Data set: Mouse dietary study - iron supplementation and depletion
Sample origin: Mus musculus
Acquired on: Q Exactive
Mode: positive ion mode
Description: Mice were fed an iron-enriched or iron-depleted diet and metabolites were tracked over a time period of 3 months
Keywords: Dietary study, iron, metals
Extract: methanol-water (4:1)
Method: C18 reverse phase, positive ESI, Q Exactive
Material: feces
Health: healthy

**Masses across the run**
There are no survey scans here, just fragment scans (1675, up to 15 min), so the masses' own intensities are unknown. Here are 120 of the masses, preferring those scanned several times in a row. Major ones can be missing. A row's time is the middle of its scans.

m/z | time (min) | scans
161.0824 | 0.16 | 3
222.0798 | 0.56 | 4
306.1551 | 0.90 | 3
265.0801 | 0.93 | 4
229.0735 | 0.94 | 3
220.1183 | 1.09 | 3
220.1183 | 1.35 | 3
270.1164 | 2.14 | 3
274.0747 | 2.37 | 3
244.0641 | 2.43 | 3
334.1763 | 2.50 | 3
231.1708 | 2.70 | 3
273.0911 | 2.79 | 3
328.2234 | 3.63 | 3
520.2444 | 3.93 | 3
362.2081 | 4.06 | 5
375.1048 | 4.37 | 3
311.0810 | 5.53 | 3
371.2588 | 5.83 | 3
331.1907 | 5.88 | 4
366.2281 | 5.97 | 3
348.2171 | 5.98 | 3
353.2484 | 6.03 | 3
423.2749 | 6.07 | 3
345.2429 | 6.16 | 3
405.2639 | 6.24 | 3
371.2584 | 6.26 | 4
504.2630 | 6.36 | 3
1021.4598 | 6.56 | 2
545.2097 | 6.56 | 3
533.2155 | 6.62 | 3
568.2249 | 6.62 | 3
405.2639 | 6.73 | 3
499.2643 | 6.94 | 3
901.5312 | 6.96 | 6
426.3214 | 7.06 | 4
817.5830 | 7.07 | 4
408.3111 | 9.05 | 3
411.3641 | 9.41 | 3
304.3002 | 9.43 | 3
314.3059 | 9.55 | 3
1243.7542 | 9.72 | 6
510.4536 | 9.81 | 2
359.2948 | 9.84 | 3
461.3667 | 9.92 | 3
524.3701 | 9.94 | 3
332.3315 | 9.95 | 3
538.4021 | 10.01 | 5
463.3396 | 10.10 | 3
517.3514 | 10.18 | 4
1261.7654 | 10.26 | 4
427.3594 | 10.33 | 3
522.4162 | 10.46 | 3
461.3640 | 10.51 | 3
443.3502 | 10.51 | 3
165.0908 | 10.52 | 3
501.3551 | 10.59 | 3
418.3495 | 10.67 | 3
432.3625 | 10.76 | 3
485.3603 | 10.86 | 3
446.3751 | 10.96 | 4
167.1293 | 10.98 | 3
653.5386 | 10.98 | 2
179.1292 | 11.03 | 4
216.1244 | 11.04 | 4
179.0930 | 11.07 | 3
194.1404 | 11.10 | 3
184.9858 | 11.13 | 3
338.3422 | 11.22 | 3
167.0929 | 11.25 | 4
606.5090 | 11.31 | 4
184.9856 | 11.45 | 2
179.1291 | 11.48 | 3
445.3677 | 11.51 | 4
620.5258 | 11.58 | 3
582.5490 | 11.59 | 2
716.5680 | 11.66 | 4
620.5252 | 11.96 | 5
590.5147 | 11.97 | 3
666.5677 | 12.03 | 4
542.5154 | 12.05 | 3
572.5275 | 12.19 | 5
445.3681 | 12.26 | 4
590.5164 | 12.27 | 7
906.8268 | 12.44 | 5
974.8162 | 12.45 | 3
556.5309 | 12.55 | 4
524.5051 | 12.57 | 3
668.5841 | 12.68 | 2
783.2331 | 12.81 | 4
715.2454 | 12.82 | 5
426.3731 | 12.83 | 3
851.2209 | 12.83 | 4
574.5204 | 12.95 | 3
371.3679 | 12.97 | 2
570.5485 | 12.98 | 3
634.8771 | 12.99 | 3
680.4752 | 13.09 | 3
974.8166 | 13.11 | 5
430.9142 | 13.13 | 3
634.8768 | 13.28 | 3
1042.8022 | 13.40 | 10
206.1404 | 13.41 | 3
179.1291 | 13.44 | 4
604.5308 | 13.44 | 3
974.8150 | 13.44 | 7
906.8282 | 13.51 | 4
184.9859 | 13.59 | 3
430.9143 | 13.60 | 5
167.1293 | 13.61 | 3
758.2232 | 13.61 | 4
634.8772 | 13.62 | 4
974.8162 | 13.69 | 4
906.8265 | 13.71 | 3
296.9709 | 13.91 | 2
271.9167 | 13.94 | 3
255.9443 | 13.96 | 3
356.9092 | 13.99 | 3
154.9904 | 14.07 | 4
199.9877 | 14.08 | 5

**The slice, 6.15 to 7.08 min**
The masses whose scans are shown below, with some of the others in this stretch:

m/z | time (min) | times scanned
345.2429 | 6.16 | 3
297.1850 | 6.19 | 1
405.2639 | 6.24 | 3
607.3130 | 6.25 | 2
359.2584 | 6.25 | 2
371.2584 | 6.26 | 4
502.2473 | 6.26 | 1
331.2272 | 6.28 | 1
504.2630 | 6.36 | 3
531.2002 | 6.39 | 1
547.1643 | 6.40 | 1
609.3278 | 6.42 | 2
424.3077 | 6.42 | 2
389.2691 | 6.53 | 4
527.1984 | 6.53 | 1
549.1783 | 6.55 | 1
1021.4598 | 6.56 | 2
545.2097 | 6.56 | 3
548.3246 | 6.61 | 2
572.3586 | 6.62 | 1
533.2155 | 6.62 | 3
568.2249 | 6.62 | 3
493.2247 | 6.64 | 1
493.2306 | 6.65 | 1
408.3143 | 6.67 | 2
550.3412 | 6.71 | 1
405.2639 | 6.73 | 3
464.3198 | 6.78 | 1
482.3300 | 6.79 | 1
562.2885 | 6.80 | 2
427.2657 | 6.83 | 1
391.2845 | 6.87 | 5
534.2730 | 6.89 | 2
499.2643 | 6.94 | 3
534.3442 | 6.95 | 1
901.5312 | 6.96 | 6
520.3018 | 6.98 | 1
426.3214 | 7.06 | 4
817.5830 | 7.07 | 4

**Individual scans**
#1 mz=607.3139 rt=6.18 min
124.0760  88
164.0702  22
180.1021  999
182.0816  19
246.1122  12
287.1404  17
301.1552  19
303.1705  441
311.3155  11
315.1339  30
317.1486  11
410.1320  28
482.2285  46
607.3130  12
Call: Ion C33H43N4O7+, likely [M+H]+ of C33H42N4O7; structure open. Likely class: Tetrapyrroles and derivatives.
Peak formulas, by exact mass: 124.0760: C7H10NO+; 180.1021: C10H14NO2+; 303.1705: C17H23N2O3+; 482.2285: C26H32N3O6+ loss of C7H11NO; 607.3130: C33H43N4O7+ (precursor)

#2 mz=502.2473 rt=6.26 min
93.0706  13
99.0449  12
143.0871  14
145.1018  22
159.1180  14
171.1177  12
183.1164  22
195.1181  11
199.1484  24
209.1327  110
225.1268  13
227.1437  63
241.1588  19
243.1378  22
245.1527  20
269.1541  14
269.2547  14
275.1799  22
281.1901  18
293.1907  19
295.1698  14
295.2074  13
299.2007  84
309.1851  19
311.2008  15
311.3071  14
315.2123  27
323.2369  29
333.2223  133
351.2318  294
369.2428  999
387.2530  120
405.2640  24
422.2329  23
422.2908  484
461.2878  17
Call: Composition C24H40NO8S+; not identified further.

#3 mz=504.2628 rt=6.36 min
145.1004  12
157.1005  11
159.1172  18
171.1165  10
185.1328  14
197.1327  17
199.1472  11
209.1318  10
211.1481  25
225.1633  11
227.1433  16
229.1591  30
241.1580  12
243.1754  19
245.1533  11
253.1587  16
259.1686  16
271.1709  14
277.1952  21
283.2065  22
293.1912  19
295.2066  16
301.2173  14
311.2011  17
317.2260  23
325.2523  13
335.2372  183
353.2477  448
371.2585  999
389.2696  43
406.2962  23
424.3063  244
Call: Ion formula probably C24H42NO8S+.

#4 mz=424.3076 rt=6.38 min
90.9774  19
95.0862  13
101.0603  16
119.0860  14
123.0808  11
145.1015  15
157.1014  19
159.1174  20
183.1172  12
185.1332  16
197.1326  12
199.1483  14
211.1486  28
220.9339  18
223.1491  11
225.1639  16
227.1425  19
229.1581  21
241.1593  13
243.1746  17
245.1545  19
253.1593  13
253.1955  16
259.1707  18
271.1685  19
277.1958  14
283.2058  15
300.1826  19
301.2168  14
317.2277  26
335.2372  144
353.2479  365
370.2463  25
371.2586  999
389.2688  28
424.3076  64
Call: Likely 3-Dehydrocholic acid, CC(CCC(=O)O)C1CCC2C3C(O)CC4CC(=O)CCC4(C)C3CC(O)C12C or a close isomer (C24H38O5, [M+NH4]+). Likely class: Steroids and steroid derivatives.
Peak formulas, by exact mass: 335.2372: C24H31O+; 353.2479: C24H33O2+; 371.2586: C24H35O3+ loss of 2 H2O + NH3; 424.3076: C24H42NO5+ (precursor)
Ranked candidates for C24H38O5 [M+NH4]+: 3-Dehydrocholic acid, CC(CCC(=O)O)C1CCC2C3C(O)CC4CC(=O)CCC4(C)C3CC(O)C12C: 0.26; 6alpha,7alpha-Dihydroxy-3-oxo-5beta-cholan-24-oic Acid, CC(CCC(=O)O)C1CCC2C3C(O)C(O)C4CC(=O)CCC4(C)C3CCC12C: 0.06; 6beta,12alpha-Dihydroxy-3-oxo-5beta-cholan-24-oic Acid, CC(CCC(=O)O)C1CCC2C3CC(O)C4CC(=O)CCC4(C)C3CC(O)C12C: 0.05; CC(CCC(=O)O)C1CCC2C3CCC4CC(O)CC(=O)C4(C)C3CC(O)C12C: 0.05; something else: 0.58

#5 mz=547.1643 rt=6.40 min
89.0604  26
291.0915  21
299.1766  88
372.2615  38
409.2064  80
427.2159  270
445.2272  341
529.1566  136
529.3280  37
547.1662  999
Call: Losses from the precursor: H2O to 529.1566. Low-mass fragments fit 89.0604 C4H9O2+. Formula: undetermined. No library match.

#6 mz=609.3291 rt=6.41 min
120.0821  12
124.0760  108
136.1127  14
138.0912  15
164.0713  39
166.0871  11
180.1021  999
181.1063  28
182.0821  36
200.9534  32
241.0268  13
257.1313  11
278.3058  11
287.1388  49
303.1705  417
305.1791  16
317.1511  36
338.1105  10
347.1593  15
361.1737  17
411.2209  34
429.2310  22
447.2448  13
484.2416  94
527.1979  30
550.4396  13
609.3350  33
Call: Ion C33H45N4O7+, likely [M+H]+ of C33H44N4O7; structure open. Likely class: Tetrapyrroles and derivatives.
Peak formulas, by exact mass: 124.0760: C7H10NO+; 180.1021: C10H14NO2+; 287.1388: C16H19N2O3+; 303.1705: C17H23N2O3+; 609.3350: C33H45N4O7+ (precursor)

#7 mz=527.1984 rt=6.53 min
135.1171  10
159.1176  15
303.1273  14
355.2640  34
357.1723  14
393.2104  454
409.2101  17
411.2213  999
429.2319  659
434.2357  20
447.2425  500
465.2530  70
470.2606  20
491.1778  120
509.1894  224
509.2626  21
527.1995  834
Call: Losses from the precursor: H2O to 509.1894, 2 H2O to 491.1778, SO3 to 447.2425. Tentative formulas, best first: C31H31N2O4S+ 0.12; C25H36ClN2O6S+ 0.11. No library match.

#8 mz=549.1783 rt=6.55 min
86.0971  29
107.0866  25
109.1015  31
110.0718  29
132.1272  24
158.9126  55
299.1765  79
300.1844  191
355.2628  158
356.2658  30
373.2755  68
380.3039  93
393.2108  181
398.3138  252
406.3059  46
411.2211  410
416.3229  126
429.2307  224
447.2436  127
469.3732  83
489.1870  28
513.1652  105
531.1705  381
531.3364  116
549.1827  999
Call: Losses from the precursor: H2O to 531.1705. Low-mass fragments fit 109.1015 C8H13+, 107.0866 C8H11+, 86.0971 C5H12N+. Formula: undetermined. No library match.

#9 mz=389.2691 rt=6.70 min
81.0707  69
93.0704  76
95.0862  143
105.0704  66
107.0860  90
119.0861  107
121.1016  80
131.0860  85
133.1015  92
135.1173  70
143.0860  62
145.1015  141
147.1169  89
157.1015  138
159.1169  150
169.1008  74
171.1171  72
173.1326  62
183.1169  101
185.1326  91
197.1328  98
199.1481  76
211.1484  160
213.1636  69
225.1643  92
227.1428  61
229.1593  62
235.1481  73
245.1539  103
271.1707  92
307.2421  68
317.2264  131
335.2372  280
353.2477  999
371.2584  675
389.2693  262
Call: Composition C24H37O4+; not identified further. Likely class: Steroids and steroid derivatives.
Peak formulas, by exact mass: 81.0707: C6H9+; 93.0704: C7H9+; 95.0862: C7H11+; 105.0704: C8H9+; 107.0860: C8H11+; 119.0861: C9H11+; 121.1016: C9H13+; 131.0860: C10H11+; 133.1015: C10H13+; 135.1173: C10H15+; 143.0860: C11H11+; 145.1015: C11H13+; 147.1169: C11H15+; 157.1015: C12H13+; 159.1169: C12H15+; 169.1008: C13H13+; 171.1171: C13H15+; 173.1326: C13H17+; 183.1169: C14H15+; 185.1326: C14H17+; 197.1328: C15H17+ loss of C9H20O4; 199.1481: C15H19+ loss of C9H18O4; 211.1484: C16H19+ loss of C8H18O4; 213.1636: C16H21+ loss of C8H16O4; 225.1643: C17H21+ loss of C7H16O4; 227.1428: C16H19O+ loss of C8H18O3; 229.1593: C16H21O+ loss of C8H16O3; 245.1539: C16H21O2+ loss of C8H16O2; 271.1707: C18H23O2+ loss of C6H14O2; 307.2421: C23H31+; 317.2264: C24H29+; 335.2372: C24H31O+ loss of 3 H2O; 353.2477: C24H33O2+ loss of 2 H2O; 371.2584: C24H35O3+ loss of H2O; 389.2693: C24H37O4+ (precursor)

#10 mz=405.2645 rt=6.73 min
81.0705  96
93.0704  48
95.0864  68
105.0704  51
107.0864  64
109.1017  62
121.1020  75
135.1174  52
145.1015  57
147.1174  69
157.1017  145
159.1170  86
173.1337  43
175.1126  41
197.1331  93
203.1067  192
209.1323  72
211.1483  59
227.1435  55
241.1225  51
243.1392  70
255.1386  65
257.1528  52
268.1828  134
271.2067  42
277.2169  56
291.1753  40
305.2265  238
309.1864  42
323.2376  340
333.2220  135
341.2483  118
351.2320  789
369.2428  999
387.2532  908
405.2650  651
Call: Ion C24H37O5+, likely [M+H]+ of C24H36O5; structure open. Likely class: Steroids and steroid derivatives.
Peak formulas, by exact mass: 81.0705: C6H9+; 93.0704: C7H9+; 95.0864: C7H11+; 105.0704: C8H9+; 107.0864: C8H11+; 109.1017: C8H13+; 121.1020: C9H13+; 135.1174: C10H15+; 145.1015: C11H13+; 147.1174: C11H15+; 157.1017: C12H13+; 159.1170: C12H15+; 173.1337: C13H17+; 175.1126: C12H15O+; 197.1331: C15H17+; 203.1067: C13H15O2+; 209.1323: C16H17+; 211.1483: C16H19+ loss of C8H18O5; 227.1435: C16H19O+ loss of C8H18O4; 243.1392: C16H19O2+ loss of C8H18O3; 268.1828: C19H24O+•; 271.2067: C19H27O+ loss of C5H10O4; 277.2169: C18H29O2+ loss of C6H8O3; 291.1753: C21H23O+; 305.2265: C23H29+; 309.1864: C21H25O2+; 323.2376: C23H31O+; 333.2220: C24H29O+; 341.2483: C23H33O2+ loss of CH2O2 + H2O; 351.2320: C24H31O2+ loss of 3 H2O; 369.2428: C24H33O3+ loss of 2 H2O; 387.2532: C24H35O4+ loss of H2O; 405.2650: C24H37O5+ (precursor)
Ranked candidates for C24H36O5 [M+H]+: 12alpha-hydroxy-3,7-diketocholanic acid, CC(CCC(=O)O)C1CCC2C3C(=O)CC4CC(=O)CCC4(C)C3CC(O)C12C: 0.15; 3alpha,12alpha-Dihydroxy-6-oxo-5beta-chol-7-en-24-oic Acid, CC(CCC(=O)O)C1CCC2C3=CC(=O)C4CC(O)CCC4(C)C3CC(O)C21C: 0.09; 6,7-diketolithocholic acid, CC(CCC(=O)O)C1CCC2C3C(=O)C(=O)C4CC(O)CCC4(C)C3CCC12C: 0.04; 3alpha-Hydroxy-1,7-dioxo-5beta-cholan-24-oic Acid, CC(CCC(=O)O)C1CCC2C3C(=O)CC4CC(O)CC(=O)C4(C)C3CCC12C: 0.04; 2beta,3beta-Dihydroxy-6-oxo-5alpha-chol-7-en-24-oic acid, CC(CCC(=O)O)C1CCC2C3=CC(=O)C4CC(O)C(O)CC4(C)C3CCC21C: 0.03; something else: 0.65

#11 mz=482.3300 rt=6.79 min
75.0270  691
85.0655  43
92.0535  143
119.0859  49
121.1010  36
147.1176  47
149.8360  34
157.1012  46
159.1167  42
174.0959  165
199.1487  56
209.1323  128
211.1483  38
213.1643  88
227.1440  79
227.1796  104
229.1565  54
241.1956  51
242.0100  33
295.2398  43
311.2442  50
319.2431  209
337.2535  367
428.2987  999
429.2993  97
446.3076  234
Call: Level 3: related to the [M+H]+ ion of Met-CA, CSCCC(NC(=O)CCC(C)C1CCC2C3C(O)CC4CC(O)CCC4(C)C3CC(O)C12C)C(=O)O, with -C2H2O2 (-58.0055 Da). That gives C27H47NO4S ([M+H]+). Treat the relationship as a lead only.
Peak formulas, by exact mass: 75.0270: C3H7S+; 92.0535: C3H10NS+; 119.0859: C9H11+; 121.1010: C9H13+; 147.1176: C11H15+; 157.1012: C12H13+; 159.1167: C12H15+; 174.0959: C8H16NOS+; 199.1487: C15H19+; 209.1323: C16H17+; 211.1483: C16H19+; 213.1643: C16H21+; 227.1440: C16H19O+; 227.1796: C17H23+; 241.1956: C18H25+; 319.2431: C24H31+; 337.2535: C24H33O+; 428.2987: C27H42NOS+ loss of 3 H2O

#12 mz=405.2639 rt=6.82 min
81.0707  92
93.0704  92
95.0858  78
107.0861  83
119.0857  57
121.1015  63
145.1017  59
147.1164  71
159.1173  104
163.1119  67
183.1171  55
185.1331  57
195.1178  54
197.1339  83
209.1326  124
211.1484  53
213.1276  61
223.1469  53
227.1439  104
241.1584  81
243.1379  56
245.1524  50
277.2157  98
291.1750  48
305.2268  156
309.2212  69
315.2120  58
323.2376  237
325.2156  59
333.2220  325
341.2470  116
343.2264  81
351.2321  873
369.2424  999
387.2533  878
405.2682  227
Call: Ion C24H37O5+, likely [M+H]+ of C24H36O5; structure open. Likely class: Steroids and steroid derivatives.
Peak formulas, by exact mass: 81.0707: C6H9+; 93.0704: C7H9+; 95.0858: C7H11+; 107.0861: C8H11+; 119.0857: C9H11+; 121.1015: C9H13+; 145.1017: C11H13+; 147.1164: C11H15+; 159.1173: C12H15+; 163.1119: C11H15O+; 183.1171: C14H15+; 185.1331: C14H17+; 195.1178: C15H15+; 197.1339: C15H17+; 209.1326: C16H17+; 211.1484: C16H19+ loss of C8H18O5; 213.1276: C15H17O+ loss of C9H20O4; 227.1439: C16H19O+ loss of C8H18O4; 241.1584: C17H21O+ loss of C7H16O4; 243.1379: C16H19O2+ loss of C8H18O3; 277.2157: C18H29O2+ loss of C6H8O3; 291.1750: C21H23O+; 305.2268: C23H29+; 309.2212: C22H29O+; 315.2120: C24H27+; 323.2376: C23H31O+; 325.2156: C22H29O2+; 333.2220: C24H29O+; 341.2470: C23H33O2+ loss of CH2O2 + H2O; 343.2264: C22H31O3+ loss of C2H6O2; 351.2321: C24H31O2+ loss of 3 H2O; 369.2424: C24H33O3+ loss of 2 H2O; 387.2533: C24H35O4+ loss of H2O; 405.2682: C24H37O5+ (precursor)
Ranked candidates for C24H36O5 [M+H]+: 12alpha-hydroxy-3,7-diketocholanic acid, CC(CCC(=O)O)C1CCC2C3C(=O)CC4CC(=O)CCC4(C)C3CC(O)C12C: 0.15; 3alpha,12alpha-Dihydroxy-6-oxo-5beta-chol-7-en-24-oic Acid, CC(CCC(=O)O)C1CCC2C3=CC(=O)C4CC(O)CCC4(C)C3CC(O)C21C: 0.09; 6,7-diketolithocholic acid, CC(CCC(=O)O)C1CCC2C3C(=O)C(=O)C4CC(O)CCC4(C)C3CCC12C: 0.04; 3alpha-Hydroxy-1,7-dioxo-5beta-cholan-24-oic Acid, CC(CCC(=O)O)C1CCC2C3C(=O)CC4CC(O)CC(=O)C4(C)C3CCC12C: 0.04; 2beta,3beta-Dihydroxy-6-oxo-5alpha-chol-7-en-24-oic acid, CC(CCC(=O)O)C1CCC2C3=CC(=O)C4CC(O)C(O)CC4(C)C3CCC21C: 0.03; something else: 0.65

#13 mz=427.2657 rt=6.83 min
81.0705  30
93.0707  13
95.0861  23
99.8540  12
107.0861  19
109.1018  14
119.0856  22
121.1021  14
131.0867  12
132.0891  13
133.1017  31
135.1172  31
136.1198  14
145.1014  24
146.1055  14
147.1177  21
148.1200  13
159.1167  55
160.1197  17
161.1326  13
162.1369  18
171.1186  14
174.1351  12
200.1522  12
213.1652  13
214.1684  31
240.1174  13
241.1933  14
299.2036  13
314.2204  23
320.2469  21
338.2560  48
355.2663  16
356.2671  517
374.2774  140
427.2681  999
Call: Low-mass fragments fit 159.1167 C12H15+, 135.1172 C10H15+, 133.1017 C10H13+, 81.0705 C6H9+. Formula: undetermined. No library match.

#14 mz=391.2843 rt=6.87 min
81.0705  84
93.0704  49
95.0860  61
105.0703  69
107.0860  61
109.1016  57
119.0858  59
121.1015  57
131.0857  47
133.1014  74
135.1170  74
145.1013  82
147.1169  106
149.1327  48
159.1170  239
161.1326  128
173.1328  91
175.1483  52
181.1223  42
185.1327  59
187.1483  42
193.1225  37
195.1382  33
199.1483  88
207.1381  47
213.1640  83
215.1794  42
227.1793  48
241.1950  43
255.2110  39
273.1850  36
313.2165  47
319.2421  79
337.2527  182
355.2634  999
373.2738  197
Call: Ion C24H39O4+, likely [M+H]+ of C24H38O4; structure open. Likely class: Steroids and steroid derivatives.
Peak formulas, by exact mass: 81.0705: C6H9+; 93.0704: C7H9+; 95.0860: C7H11+; 105.0703: C8H9+; 107.0860: C8H11+; 109.1016: C8H13+; 119.0858: C9H11+; 121.1015: C9H13+; 131.0857: C10H11+; 133.1014: C10H13+; 135.1170: C10H15+; 145.1013: C11H13+; 147.1169: C11H15+; 149.1327: C11H17+; 159.1170: C12H15+; 161.1326: C12H17+; 173.1328: C13H17+; 175.1483: C13H19+; 181.1223: C11H17O2+; 185.1327: C14H17+; 187.1483: C14H19+; 199.1483: C15H19+ loss of C9H20O4; 207.1381: C13H19O2+ loss of C11H20O2; 213.1640: C16H21+ loss of C8H18O4; 215.1794: C16H23+ loss of C8H16O4; 227.1793: C17H23+ loss of C7H16O4; 241.1950: C18H25+ loss of C6H14O4; 313.2165: C21H29O2+; 319.2421: C24H31+; 337.2527: C24H33O+ loss of 3 H2O; 355.2634: C24H35O2+ loss of 2 H2O; 373.2738: C24H37O3+ loss of H2O
Ranked candidates for C24H38O4 [M+H]+: CC(CCC(=O)O)C1CCC2C3CC(=O)C4CC(O)CCC4(C)C3CCC12C: 0.09; 3beta,7beta-Dihydroxychol-5-en-24-oic Acid, CC(CCC(=O)O)C1CCC2C3C(O)C=C4CC(O)CCC4(C)C3CCC12C: 0.05; something else: 0.86

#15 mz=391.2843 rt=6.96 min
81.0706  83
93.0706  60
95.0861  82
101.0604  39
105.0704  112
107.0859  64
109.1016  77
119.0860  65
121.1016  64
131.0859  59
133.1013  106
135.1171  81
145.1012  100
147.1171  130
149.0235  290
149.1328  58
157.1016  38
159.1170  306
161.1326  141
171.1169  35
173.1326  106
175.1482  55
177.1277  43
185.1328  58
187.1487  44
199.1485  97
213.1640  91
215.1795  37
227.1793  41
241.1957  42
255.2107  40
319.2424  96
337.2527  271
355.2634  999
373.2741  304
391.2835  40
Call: Ion C24H39O4+, likely [M+H]+ of C24H38O4; structure open. Likely class: Steroids and steroid derivatives.
Peak formulas, by exact mass: 81.0706: C6H9+; 93.0706: C7H9+; 95.0861: C7H11+; 105.0704: C8H9+; 107.0859: C8H11+; 109.1016: C8H13+; 119.0860: C9H11+; 121.1016: C9H13+; 131.0859: C10H11+; 133.1013: C10H13+; 135.1171: C10H15+; 145.1012: C11H13+; 147.1171: C11H15+; 149.0235: C8H5O3+; 149.1328: C11H17+; 159.1170: C12H15+; 161.1326: C12H17+; 173.1326: C13H17+; 175.1482: C13H19+; 177.1277: C12H17O+; 185.1328: C14H17+; 187.1487: C14H19+; 199.1485: C15H19+ loss of C9H20O4; 213.1640: C16H21+ loss of C8H18O4; 227.1793: C17H23+ loss of C7H16O4; 241.1957: C18H25+ loss of C6H14O4; 255.2107: C19H27+ loss of C5H12O4; 319.2424: C24H31+; 337.2527: C24H33O+ loss of 3 H2O; 355.2634: C24H35O2+ loss of 2 H2O; 373.2741: C24H37O3+ loss of H2O; 391.2835: C24H39O4+ (precursor)
Ranked candidates for C24H38O4 [M+H]+: CC(CCC(=O)O)C1CCC2C3CC(=O)C4CC(O)CCC4(C)C3CCC12C: 0.09; 3beta,7beta-Dihydroxychol-5-en-24-oic Acid, CC(CCC(=O)O)C1CCC2C3C(O)C=C4CC(O)CCC4(C)C3CCC12C: 0.05; something else: 0.86

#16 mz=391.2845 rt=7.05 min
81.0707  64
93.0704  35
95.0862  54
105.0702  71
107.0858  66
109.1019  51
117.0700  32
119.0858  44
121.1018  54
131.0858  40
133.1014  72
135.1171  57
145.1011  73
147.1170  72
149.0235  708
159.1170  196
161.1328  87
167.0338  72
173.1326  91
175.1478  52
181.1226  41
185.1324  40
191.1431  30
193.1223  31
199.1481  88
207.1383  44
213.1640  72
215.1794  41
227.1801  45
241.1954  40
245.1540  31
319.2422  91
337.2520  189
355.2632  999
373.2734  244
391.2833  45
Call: Composition C24H39O4+; not identified further. Likely class: Steroids and steroid derivatives.
Peak formulas, by exact mass: 81.0707: C6H9+; 95.0862: C7H11+; 105.0702: C8H9+; 107.0858: C8H11+; 109.1019: C8H13+; 119.0858: C9H11+; 121.1018: C9H13+; 131.0858: C10H11+; 133.1014: C10H13+; 135.1171: C10H15+; 145.1011: C11H13+; 147.1170: C11H15+; 149.0235: C8H5O3+; 159.1170: C12H15+; 161.1328: C12H17+; 167.0338: C8H7O4+; 173.1326: C13H17+; 175.1478: C13H19+; 181.1226: C11H17O2+; 185.1324: C14H17+; 199.1481: C15H19+ loss of C9H20O4; 207.1383: C13H19O2+ loss of C11H20O2; 213.1640: C16H21+ loss of C8H18O4; 215.1794: C16H23+ loss of C8H16O4; 227.1801: C17H23+ loss of C7H16O4; 319.2422: C24H31+; 337.2520: C24H33O+ loss of 3 H2O; 355.2632: C24H35O2+ loss of 2 H2O; 373.2734: C24H37O3+ loss of H2O; 391.2833: C24H39O4+ (precursor)

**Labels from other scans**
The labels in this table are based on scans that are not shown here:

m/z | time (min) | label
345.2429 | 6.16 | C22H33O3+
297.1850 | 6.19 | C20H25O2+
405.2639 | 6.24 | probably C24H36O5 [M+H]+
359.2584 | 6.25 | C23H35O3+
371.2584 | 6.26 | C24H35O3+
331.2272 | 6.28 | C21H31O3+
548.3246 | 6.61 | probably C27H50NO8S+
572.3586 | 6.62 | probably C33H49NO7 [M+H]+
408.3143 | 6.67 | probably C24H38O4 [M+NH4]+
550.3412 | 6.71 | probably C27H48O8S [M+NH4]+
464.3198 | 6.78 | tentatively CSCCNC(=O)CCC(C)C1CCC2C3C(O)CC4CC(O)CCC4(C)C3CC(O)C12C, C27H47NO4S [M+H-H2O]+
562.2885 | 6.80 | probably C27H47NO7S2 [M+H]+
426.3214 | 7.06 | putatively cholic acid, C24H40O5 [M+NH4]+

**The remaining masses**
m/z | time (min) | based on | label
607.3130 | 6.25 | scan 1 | probably C33H42N4O7 [M+H]+
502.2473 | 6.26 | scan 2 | probably C24H40NO8S+
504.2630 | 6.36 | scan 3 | tentatively C24H42NO8S+
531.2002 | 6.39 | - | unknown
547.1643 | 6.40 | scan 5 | unknown
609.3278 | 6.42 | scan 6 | probably C33H44N4O7 [M+H]+
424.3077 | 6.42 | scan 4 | likely 3-Dehydrocholic acid or an isomer, C24H38O5 [M+NH4]+
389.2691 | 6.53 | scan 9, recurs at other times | C24H37O4+ (perhaps background, or a peak's tail)
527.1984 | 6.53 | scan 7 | unknown
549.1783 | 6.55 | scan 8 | unknown
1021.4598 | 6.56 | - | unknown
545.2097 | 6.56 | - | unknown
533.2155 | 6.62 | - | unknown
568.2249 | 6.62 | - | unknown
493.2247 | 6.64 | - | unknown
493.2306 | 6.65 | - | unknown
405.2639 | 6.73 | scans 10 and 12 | probably C24H36O5 [M+H]+
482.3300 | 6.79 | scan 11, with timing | probably [M+H]+ of the molecule that gives 464.3198 (C27H47NO4S)
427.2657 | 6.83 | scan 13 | unknown
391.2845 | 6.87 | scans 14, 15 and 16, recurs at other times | probably C24H38O4 [M+H]+ (perhaps background, or a peak's tail)
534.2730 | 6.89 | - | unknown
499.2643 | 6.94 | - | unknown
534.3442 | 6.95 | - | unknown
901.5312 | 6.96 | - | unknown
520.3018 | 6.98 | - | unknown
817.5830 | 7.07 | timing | probably [2M+H]+ of the molecule that gives 426.3214 (putatively cholic acid)

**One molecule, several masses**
- At 6.78 min, 2 masses probably come from one molecule, tentatively CSCCNC(=O)CCC(C)C1CCC2C3C(O)CC4CC(O)CCC4(C)C3CC(O)C12C (C27H47NO4S): 464.3198 [M+H-H2O]+ and 482.3300 [M+H]+.
- At 7.06 min, 2 masses probably come from one molecule, putatively cholic acid (C24H40O5): 426.3214 [M+NH4]+ and 817.5830 [2M+H]+.